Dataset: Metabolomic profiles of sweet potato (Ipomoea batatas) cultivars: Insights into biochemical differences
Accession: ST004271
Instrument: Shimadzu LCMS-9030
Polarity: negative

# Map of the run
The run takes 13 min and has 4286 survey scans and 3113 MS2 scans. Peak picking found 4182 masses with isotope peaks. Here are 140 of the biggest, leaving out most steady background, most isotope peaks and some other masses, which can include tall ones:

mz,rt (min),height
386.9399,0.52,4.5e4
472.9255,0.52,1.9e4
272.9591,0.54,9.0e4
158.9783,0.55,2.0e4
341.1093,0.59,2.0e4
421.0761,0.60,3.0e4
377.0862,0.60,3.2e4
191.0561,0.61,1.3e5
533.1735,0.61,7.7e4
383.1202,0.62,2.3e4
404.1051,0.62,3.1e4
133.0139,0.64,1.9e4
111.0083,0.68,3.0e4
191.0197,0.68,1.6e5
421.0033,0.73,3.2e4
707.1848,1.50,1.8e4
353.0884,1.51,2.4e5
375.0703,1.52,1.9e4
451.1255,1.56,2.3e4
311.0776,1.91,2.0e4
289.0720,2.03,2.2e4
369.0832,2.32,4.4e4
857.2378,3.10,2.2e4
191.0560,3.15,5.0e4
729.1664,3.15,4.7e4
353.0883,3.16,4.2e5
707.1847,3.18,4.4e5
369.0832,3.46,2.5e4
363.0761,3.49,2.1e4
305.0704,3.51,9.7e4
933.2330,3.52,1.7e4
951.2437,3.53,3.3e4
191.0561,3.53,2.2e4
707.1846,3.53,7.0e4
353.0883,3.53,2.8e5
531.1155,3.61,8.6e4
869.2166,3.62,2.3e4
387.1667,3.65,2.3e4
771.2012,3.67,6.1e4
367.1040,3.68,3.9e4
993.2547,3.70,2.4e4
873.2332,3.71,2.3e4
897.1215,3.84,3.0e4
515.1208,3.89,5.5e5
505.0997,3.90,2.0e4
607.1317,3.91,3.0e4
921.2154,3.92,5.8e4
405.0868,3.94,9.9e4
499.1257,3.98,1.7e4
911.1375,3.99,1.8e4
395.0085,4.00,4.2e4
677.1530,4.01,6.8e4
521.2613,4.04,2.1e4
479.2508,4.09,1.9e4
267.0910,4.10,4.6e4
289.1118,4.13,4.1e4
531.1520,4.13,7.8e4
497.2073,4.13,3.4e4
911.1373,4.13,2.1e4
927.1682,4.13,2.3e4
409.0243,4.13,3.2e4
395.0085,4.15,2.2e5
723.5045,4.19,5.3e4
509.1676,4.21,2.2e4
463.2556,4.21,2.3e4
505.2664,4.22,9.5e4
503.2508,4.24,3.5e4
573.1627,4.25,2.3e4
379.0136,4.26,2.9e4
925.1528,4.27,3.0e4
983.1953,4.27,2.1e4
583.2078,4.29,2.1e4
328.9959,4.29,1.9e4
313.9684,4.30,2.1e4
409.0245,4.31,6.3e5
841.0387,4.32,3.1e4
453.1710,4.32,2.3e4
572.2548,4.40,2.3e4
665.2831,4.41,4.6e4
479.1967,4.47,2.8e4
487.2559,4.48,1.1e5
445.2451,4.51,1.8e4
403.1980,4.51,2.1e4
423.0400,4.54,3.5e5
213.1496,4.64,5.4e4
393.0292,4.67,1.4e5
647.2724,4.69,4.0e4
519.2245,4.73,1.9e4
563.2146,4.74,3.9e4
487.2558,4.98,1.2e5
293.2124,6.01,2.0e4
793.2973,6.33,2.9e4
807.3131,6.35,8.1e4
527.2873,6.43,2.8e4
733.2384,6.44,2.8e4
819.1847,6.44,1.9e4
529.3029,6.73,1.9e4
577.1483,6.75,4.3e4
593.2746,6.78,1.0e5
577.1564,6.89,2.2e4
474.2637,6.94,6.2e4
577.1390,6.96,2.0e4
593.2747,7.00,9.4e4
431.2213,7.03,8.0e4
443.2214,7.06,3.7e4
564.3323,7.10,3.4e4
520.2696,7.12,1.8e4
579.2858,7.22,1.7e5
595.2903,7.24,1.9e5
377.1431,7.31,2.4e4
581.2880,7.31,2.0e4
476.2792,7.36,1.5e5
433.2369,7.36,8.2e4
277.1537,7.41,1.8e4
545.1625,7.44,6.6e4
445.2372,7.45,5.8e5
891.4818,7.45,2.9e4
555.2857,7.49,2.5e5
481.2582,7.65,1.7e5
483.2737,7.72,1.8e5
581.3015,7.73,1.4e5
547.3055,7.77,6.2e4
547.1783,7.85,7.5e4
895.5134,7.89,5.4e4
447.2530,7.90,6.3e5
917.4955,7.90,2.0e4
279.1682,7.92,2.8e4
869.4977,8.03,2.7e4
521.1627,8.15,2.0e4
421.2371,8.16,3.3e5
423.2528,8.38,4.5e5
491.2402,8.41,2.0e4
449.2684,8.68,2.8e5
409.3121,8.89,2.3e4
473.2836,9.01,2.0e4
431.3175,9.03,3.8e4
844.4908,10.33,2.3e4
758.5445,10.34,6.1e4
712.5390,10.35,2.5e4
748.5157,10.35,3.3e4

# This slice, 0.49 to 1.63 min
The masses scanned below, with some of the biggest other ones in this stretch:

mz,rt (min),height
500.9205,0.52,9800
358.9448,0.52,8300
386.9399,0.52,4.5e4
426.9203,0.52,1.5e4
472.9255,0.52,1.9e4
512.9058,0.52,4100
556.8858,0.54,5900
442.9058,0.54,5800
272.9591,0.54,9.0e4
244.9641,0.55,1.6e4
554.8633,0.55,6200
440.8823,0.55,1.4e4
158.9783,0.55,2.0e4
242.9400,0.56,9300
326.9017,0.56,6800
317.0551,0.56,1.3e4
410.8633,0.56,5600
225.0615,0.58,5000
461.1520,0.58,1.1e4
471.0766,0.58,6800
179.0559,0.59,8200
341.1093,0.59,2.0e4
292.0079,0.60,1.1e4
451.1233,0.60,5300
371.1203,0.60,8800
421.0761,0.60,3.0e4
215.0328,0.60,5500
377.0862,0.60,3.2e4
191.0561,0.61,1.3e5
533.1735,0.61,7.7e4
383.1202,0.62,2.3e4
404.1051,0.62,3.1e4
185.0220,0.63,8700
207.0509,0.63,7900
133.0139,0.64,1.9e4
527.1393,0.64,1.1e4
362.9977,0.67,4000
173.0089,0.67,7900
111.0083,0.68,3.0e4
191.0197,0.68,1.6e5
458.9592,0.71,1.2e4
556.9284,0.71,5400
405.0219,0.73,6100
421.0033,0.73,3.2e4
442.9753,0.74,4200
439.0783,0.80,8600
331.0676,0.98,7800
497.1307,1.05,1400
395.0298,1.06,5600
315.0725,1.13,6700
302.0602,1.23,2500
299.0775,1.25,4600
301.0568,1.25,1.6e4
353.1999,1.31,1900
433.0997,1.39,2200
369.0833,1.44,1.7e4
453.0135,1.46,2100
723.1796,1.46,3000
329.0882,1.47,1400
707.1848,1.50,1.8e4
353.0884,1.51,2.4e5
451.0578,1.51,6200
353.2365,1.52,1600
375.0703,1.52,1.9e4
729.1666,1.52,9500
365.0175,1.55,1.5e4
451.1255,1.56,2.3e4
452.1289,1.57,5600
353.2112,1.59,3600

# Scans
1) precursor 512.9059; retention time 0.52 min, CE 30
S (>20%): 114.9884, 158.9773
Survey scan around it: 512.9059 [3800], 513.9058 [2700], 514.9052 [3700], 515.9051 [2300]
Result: Likely inorganic or metal-containing ion. This scan alone may not settle the call.

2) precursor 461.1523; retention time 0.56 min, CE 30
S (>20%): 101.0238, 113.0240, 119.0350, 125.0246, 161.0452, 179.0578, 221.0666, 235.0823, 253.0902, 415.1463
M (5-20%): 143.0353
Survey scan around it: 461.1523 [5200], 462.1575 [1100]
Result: Ion formula C16H29O15-; adduct and structure open. Class: Glycerolipids.

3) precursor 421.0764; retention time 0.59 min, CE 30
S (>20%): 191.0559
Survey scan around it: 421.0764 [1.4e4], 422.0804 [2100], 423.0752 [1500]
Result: Ion formula C17H18NaO11-; adduct and structure open. Class: Cinnamic acids and derivatives. This ion alone may not settle the call.

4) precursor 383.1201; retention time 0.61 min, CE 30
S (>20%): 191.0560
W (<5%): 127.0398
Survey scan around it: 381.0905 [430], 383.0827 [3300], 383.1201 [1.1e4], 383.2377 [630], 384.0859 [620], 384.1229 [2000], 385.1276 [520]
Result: Ion formula C14H23O12-; adduct and structure open.

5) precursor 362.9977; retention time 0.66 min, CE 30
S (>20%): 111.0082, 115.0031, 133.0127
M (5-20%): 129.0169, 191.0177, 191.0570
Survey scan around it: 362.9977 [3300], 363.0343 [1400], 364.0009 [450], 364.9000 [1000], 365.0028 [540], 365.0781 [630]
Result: Small ions: 115.0031 C4H3O4-, 111.0082 C5H3O3-.

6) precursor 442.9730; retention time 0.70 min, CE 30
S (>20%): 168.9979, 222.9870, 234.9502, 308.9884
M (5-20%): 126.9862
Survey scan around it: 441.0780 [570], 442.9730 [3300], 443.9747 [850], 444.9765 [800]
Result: Likely inorganic or metal-containing ion. This scan alone may not settle the call.

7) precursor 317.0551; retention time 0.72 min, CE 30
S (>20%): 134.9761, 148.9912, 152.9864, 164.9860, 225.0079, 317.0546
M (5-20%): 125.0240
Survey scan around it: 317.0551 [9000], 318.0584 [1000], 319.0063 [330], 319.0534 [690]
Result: Best ion formula, uncertain: C9H17O10S-.

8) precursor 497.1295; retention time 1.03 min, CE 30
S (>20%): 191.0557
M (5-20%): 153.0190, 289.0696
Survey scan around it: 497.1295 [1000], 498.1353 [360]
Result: Best ion formula, uncertain: C16H30ClO15-. This ion alone may not settle the call.

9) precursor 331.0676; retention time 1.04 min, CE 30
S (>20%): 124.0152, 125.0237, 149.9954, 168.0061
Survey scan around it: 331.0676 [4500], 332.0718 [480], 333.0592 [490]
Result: Likely formula C13H16O10 ([M-H]-, ion C13H15O10-).

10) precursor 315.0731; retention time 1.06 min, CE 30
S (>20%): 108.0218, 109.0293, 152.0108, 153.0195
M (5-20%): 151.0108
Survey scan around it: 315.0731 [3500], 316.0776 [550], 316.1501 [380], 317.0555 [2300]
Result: Likely formula C13H16O9 ([M-H]-, ion C13H15O9-). Class: Organooxygen compounds.
Structure candidates for C13H16O9 [M-H]-, most likely first: gentisic acid 5-O-beta-glucoside, O=C(O)c1cc(OC2OC(CO)C(O)C(O)C2O)ccc1O 0.15; Protocatechuic acid 4-O-beta-glucoside, O=C(O)c1ccc(OC2OC(CO)C(O)C(O)C2O)c(O)c1 0.04; 2,3-dihydroxybenzoic acid 3-O-glucoside, O=C(O)c1cccc(OC2OC(CO)C(O)C(O)C2O)c1O 0.03; 2,5-dihydroxybenzoic acid 2-O-glucoside, O=C(O)c1cc(O)ccc1OC1OC(CO)C(O)C(O)C1O 0.03; other 0.75

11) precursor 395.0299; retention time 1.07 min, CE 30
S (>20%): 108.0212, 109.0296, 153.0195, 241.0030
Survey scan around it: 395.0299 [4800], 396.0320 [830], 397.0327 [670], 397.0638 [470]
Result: Fragment formulas: 241.0030 C6H9O8S-, 153.0195 C7H5O4-. Ion formula C13H15O12S-; adduct and structure open.

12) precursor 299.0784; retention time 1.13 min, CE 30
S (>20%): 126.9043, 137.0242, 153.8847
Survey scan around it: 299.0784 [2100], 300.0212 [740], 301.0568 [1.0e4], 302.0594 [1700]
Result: Losses from the precursor: C6H10O5 to 137.0242. Best ion formula, uncertain: C13H15O8-. Much of the strong signal is not assigned to this ion.

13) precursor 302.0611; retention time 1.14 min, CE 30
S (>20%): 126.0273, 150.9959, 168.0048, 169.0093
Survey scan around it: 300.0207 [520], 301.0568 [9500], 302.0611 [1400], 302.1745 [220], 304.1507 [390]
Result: Losses from the precursor: C6H8O6 to 126.0273. Best ion formula, uncertain: C12H13O9-. What was isolated is the M+1 isotope of that ion.

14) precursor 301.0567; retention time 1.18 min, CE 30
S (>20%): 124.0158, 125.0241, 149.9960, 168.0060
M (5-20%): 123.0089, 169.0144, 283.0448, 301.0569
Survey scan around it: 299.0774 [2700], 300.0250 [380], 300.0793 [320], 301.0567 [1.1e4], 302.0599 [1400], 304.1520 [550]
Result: Likely formula C12H14O9 ([M-H]-, ion C12H13O9-).

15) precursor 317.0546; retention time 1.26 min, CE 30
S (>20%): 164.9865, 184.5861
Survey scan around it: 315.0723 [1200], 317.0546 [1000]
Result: Likely formula C9H18O10S ([M-H]-, ion C9H17O10S-). This scan alone may not settle the call.
Structure candidates for C9H18O10S [M-H]-, most likely first: O=S(=O)(O)CC1OC(OCC(O)CO)C(O)C(O)C1O 0.39; O=S(=O)(O)CC1OC(OC(CO)CO)C(O)C(O)C1O 0.04; O=S(=O)(O)CC1OC(C(O)C(O)CO)C(O)C(O)C1O 0.03; other 0.54

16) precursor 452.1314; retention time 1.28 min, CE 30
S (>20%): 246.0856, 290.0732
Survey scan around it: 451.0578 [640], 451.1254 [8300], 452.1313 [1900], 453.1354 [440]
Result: Ion formula C21H23O11-; adduct and structure open. What was isolated is the M+1 isotope of that ion.

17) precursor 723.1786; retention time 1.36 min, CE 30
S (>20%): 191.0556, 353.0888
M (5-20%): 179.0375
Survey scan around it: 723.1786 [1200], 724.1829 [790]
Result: Assigned product ions: 353.0888 C16H17O9-, 191.0556 C7H11O6-. Best ion formula, uncertain: C32H35O19-. Class: Organooxygen compounds.

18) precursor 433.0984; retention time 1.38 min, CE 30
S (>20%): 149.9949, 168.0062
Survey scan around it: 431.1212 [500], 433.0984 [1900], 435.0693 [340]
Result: Best ion formula, uncertain: C17H21O13-.

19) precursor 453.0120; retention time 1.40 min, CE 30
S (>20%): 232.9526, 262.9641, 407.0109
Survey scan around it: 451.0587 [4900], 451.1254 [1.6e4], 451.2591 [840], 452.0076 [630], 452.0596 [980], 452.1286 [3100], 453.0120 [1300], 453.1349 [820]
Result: Likely inorganic or metal-containing ion.

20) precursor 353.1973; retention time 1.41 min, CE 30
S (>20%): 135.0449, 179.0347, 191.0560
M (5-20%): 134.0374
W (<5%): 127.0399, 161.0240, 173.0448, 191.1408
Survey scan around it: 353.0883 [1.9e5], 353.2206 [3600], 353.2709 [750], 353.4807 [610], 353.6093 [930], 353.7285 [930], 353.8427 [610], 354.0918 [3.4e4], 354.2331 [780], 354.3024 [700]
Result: Ranked ion formulas (unconfirmed): C19H29O6-, score 0.89. The first would be C19H30O6 as [M-H]-. The spectrum may be mixed.

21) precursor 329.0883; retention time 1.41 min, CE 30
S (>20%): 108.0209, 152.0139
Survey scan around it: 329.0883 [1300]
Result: Best ion formula, uncertain: C14H17O9-.
Structure candidates for C14H18O9 [M-H]-, most likely first: O=C(O)COc1ccc(OC2OC(CO)C(O)C(O)C2O)cc1 0.13; Vanillic acid 4-beta-d-glucoside, COc1cc(C(=O)O)ccc1OC1OC(CO)C(O)C(O)C1O 0.10; COC(=O)c1cccc(OC2OC(CO)C(O)C(O)C2O)c1O 0.06; other 0.71

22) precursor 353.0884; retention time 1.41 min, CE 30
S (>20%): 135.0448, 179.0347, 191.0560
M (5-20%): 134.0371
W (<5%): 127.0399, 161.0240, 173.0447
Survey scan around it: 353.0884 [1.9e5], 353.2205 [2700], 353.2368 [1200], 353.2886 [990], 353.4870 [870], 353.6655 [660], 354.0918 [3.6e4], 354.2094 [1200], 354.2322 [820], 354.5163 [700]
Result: Assigned product ions: 191.0560 C7H11O6-, 179.0347 C9H7O4-, 173.0447 C7H9O5-, 161.0240 C9H5O3-, 135.0448 C8H7O2-, 127.0399 C6H7O3-. [M-H]-, C16H18O9, O=C(C=Cc1ccc(O)c(O)c1)OC1CC(O)(C(=O)O)CC(O)C1O, Chlorogenic Acid [level 2]. Belongs to Organooxygen compounds.

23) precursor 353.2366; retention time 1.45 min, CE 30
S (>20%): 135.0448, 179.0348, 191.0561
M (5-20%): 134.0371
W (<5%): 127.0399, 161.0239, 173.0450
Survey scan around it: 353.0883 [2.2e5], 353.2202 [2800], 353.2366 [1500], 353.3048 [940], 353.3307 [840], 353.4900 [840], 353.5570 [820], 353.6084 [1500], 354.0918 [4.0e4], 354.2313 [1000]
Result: Assigned product ions: 179.0348 C9H7O4-, 173.0450 C7H9O5-, 135.0448 C8H7O2-. Ion formula C20H33O5-; adduct and structure open. The spectrum may be mixed.
Structure candidates for C20H34O5 [M-H]-, most likely first: CC1CCC2(CO)C(C(=O)O)=CCCC2C1(C)CCC(CO)CCO 0.16; other 0.84

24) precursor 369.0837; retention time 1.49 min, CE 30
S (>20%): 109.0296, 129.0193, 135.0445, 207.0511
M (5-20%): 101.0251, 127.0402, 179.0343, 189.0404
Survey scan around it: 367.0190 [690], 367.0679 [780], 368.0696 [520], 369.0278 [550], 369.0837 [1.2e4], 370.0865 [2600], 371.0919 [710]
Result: Peaks explained: 207.0511 C7H11O7-, 189.0404 C7H9O6-, 179.0343 C9H7O4-, 135.0445 C8H7O2-, 127.0402 C6H7O3-, 109.0296 C6H5O2-. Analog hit: Chlorogenic Acid | O=C(C=Cc1ccc(O)c(O)c1)OC1CC(O)(C(=O)O)CC(O)C1O | [M-H]- | delta +15.9949 | +O. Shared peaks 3, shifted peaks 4. Ion C16H17O10-, neutral C16H18O10. Treat the relationship as a lead only.

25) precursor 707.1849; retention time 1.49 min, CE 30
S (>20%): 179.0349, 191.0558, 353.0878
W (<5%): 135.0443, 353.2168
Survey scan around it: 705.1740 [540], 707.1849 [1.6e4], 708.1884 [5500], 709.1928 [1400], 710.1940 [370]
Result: Elutes with scan 22, and together they fit one molecule, C16H18O9, as [M-H]- there and [2M-H]- here. The ion is then C32H35O18-.

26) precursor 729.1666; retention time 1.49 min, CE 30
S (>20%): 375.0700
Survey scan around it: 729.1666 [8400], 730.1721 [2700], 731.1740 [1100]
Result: Comes out with scan 22, and the two masses fit one molecule, C16H18O9, as [M-H]- there and [2M+Na-2H]- here. That would make the ion C32H34NaO18-.

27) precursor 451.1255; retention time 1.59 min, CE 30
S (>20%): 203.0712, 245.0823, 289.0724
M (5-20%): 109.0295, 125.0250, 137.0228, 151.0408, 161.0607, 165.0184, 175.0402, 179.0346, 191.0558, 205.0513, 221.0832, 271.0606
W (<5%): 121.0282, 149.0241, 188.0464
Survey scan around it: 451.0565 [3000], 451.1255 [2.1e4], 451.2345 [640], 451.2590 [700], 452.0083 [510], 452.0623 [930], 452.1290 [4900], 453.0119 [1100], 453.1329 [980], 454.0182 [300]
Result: Losses from the precursor: C6H10O5 to 289.0724. [M-H]- of C21H24O11; a weak lead is Catechin 7-O-glucopyranoside, OCC1OC(Oc2cc(O)c3c(c2)OC(c2ccc(O)c(O)c2)C(O)C3)C(O)C(O)C1O or something close to it. Class: Flavonoids.
Structure candidates for C21H24O11 [M-H]-, most likely first: Catechin 7-O-glucopyranoside, OCC1OC(Oc2cc(O)c3c(c2)OC(c2ccc(O)c(O)c2)C(O)C3)C(O)C(O)C1O 0.42; Catechin-5-O-glucoside, OCC1OC(Oc2cc(O)cc3c2CC(O)C(c2ccc(O)c(O)c2)O3)C(O)C(O)C1O 0.13; Catechin 4'-O-glucopyranoside, OCC1OC(Oc2ccc(C3Oc4cc(O)cc(O)c4CC3O)cc2O)C(O)C(O)C1O 0.05; Catechin 3'-glucoside, OCC1OC(Oc2cc(C3Oc4cc(O)cc(O)c4CC3O)ccc2O)C(O)C(O)C1O 0.04; OCC1OC(CO)(OC2Cc3c(O)cc(O)cc3OC2c2ccc(O)c(O)c2)C(O)C1O 0.03; other 0.33

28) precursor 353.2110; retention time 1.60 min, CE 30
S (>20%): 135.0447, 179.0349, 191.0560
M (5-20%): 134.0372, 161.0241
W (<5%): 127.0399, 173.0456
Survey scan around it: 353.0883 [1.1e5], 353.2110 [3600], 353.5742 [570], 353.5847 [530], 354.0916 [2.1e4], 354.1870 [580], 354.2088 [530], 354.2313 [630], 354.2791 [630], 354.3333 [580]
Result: Ranked ion formulas (unconfirmed): C16H34O6P-, score 0.86. The first would be C16H35O6P as [M-H]-. The spectrum may be mixed.

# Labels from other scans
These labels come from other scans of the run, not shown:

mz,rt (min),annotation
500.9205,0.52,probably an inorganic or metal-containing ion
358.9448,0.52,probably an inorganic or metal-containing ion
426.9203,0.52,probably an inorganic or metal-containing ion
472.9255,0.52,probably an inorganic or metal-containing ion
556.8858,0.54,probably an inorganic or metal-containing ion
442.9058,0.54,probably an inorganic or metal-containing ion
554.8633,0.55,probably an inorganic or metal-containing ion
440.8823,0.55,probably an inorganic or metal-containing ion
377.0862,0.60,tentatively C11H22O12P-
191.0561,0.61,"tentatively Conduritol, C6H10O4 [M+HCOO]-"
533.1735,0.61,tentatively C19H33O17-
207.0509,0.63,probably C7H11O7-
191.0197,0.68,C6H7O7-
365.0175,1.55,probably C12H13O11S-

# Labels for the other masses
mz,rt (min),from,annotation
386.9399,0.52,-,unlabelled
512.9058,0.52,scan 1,probably an inorganic or metal-containing ion
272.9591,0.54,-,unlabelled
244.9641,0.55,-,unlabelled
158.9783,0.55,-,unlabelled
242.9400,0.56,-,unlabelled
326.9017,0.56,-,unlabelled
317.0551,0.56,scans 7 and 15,probably C9H18O10S [M-H]-
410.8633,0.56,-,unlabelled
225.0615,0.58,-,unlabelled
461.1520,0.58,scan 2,C16H29O15-
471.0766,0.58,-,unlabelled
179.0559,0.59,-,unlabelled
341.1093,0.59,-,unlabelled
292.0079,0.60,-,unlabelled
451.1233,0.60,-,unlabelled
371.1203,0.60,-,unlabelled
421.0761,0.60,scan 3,probably C17H18NaO11-
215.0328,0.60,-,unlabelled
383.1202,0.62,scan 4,C14H23O12-
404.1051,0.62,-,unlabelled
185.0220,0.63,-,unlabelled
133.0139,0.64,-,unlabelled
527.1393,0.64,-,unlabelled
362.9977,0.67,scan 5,unlabelled
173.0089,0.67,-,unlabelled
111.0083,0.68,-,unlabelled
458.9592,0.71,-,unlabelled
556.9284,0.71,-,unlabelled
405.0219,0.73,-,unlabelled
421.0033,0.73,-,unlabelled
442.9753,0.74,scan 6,probably an inorganic or metal-containing ion
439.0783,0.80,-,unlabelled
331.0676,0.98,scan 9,probably C13H16O10 [M-H]-
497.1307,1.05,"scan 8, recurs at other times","tentatively C16H30ClO15- (perhaps background, or a peak's tail)"
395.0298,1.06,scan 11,C13H15O12S-
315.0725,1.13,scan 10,probably C13H16O9 [M-H]-
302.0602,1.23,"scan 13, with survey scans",probably an isotope peak of 301.0568
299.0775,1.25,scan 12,tentatively C13H15O8- (the spectrum may be mixed)
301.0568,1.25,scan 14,probably C12H14O9 [M-H]-
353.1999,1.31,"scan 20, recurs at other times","unlabelled (perhaps background, or a peak's tail)"
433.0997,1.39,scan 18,tentatively C17H21O13-
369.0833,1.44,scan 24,probably C16H18O10 [M-H]-
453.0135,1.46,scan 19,probably an inorganic or metal-containing ion
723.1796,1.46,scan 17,tentatively C32H35O19-
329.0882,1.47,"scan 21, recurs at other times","tentatively C14H17O9- (perhaps background, or a peak's tail)"
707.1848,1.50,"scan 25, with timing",probably [2M-H]- of the molecule that gives 353.0884 (putatively Chlorogenic Acid)
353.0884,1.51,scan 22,"putatively Chlorogenic Acid, C16H18O9 [M-H]-"
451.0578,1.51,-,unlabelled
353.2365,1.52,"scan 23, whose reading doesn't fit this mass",unlabelled
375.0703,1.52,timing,probably [M+Na-2H]- of the molecule that gives 353.0884 (putatively Chlorogenic Acid)
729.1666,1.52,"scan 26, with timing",probably [2M+Na-2H]- of the molecule that gives 353.0884 (putatively Chlorogenic Acid)
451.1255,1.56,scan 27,"tentatively Catechin 7-O-glucopyranoside or an isomer, C21H24O11 [M-H]-"
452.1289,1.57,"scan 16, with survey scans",probably an isotope peak of 451.1255
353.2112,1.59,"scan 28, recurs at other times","unlabelled (perhaps background, or a peak's tail)"

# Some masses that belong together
- At 1.51 min, 4 masses probably come from one molecule, putatively Chlorogenic Acid (C16H18O9): 353.0884 [M-H]-, 375.0703 [M+Na-2H]-, 707.1848 [2M-H]- and 729.1666 [2M+Na-2H]-.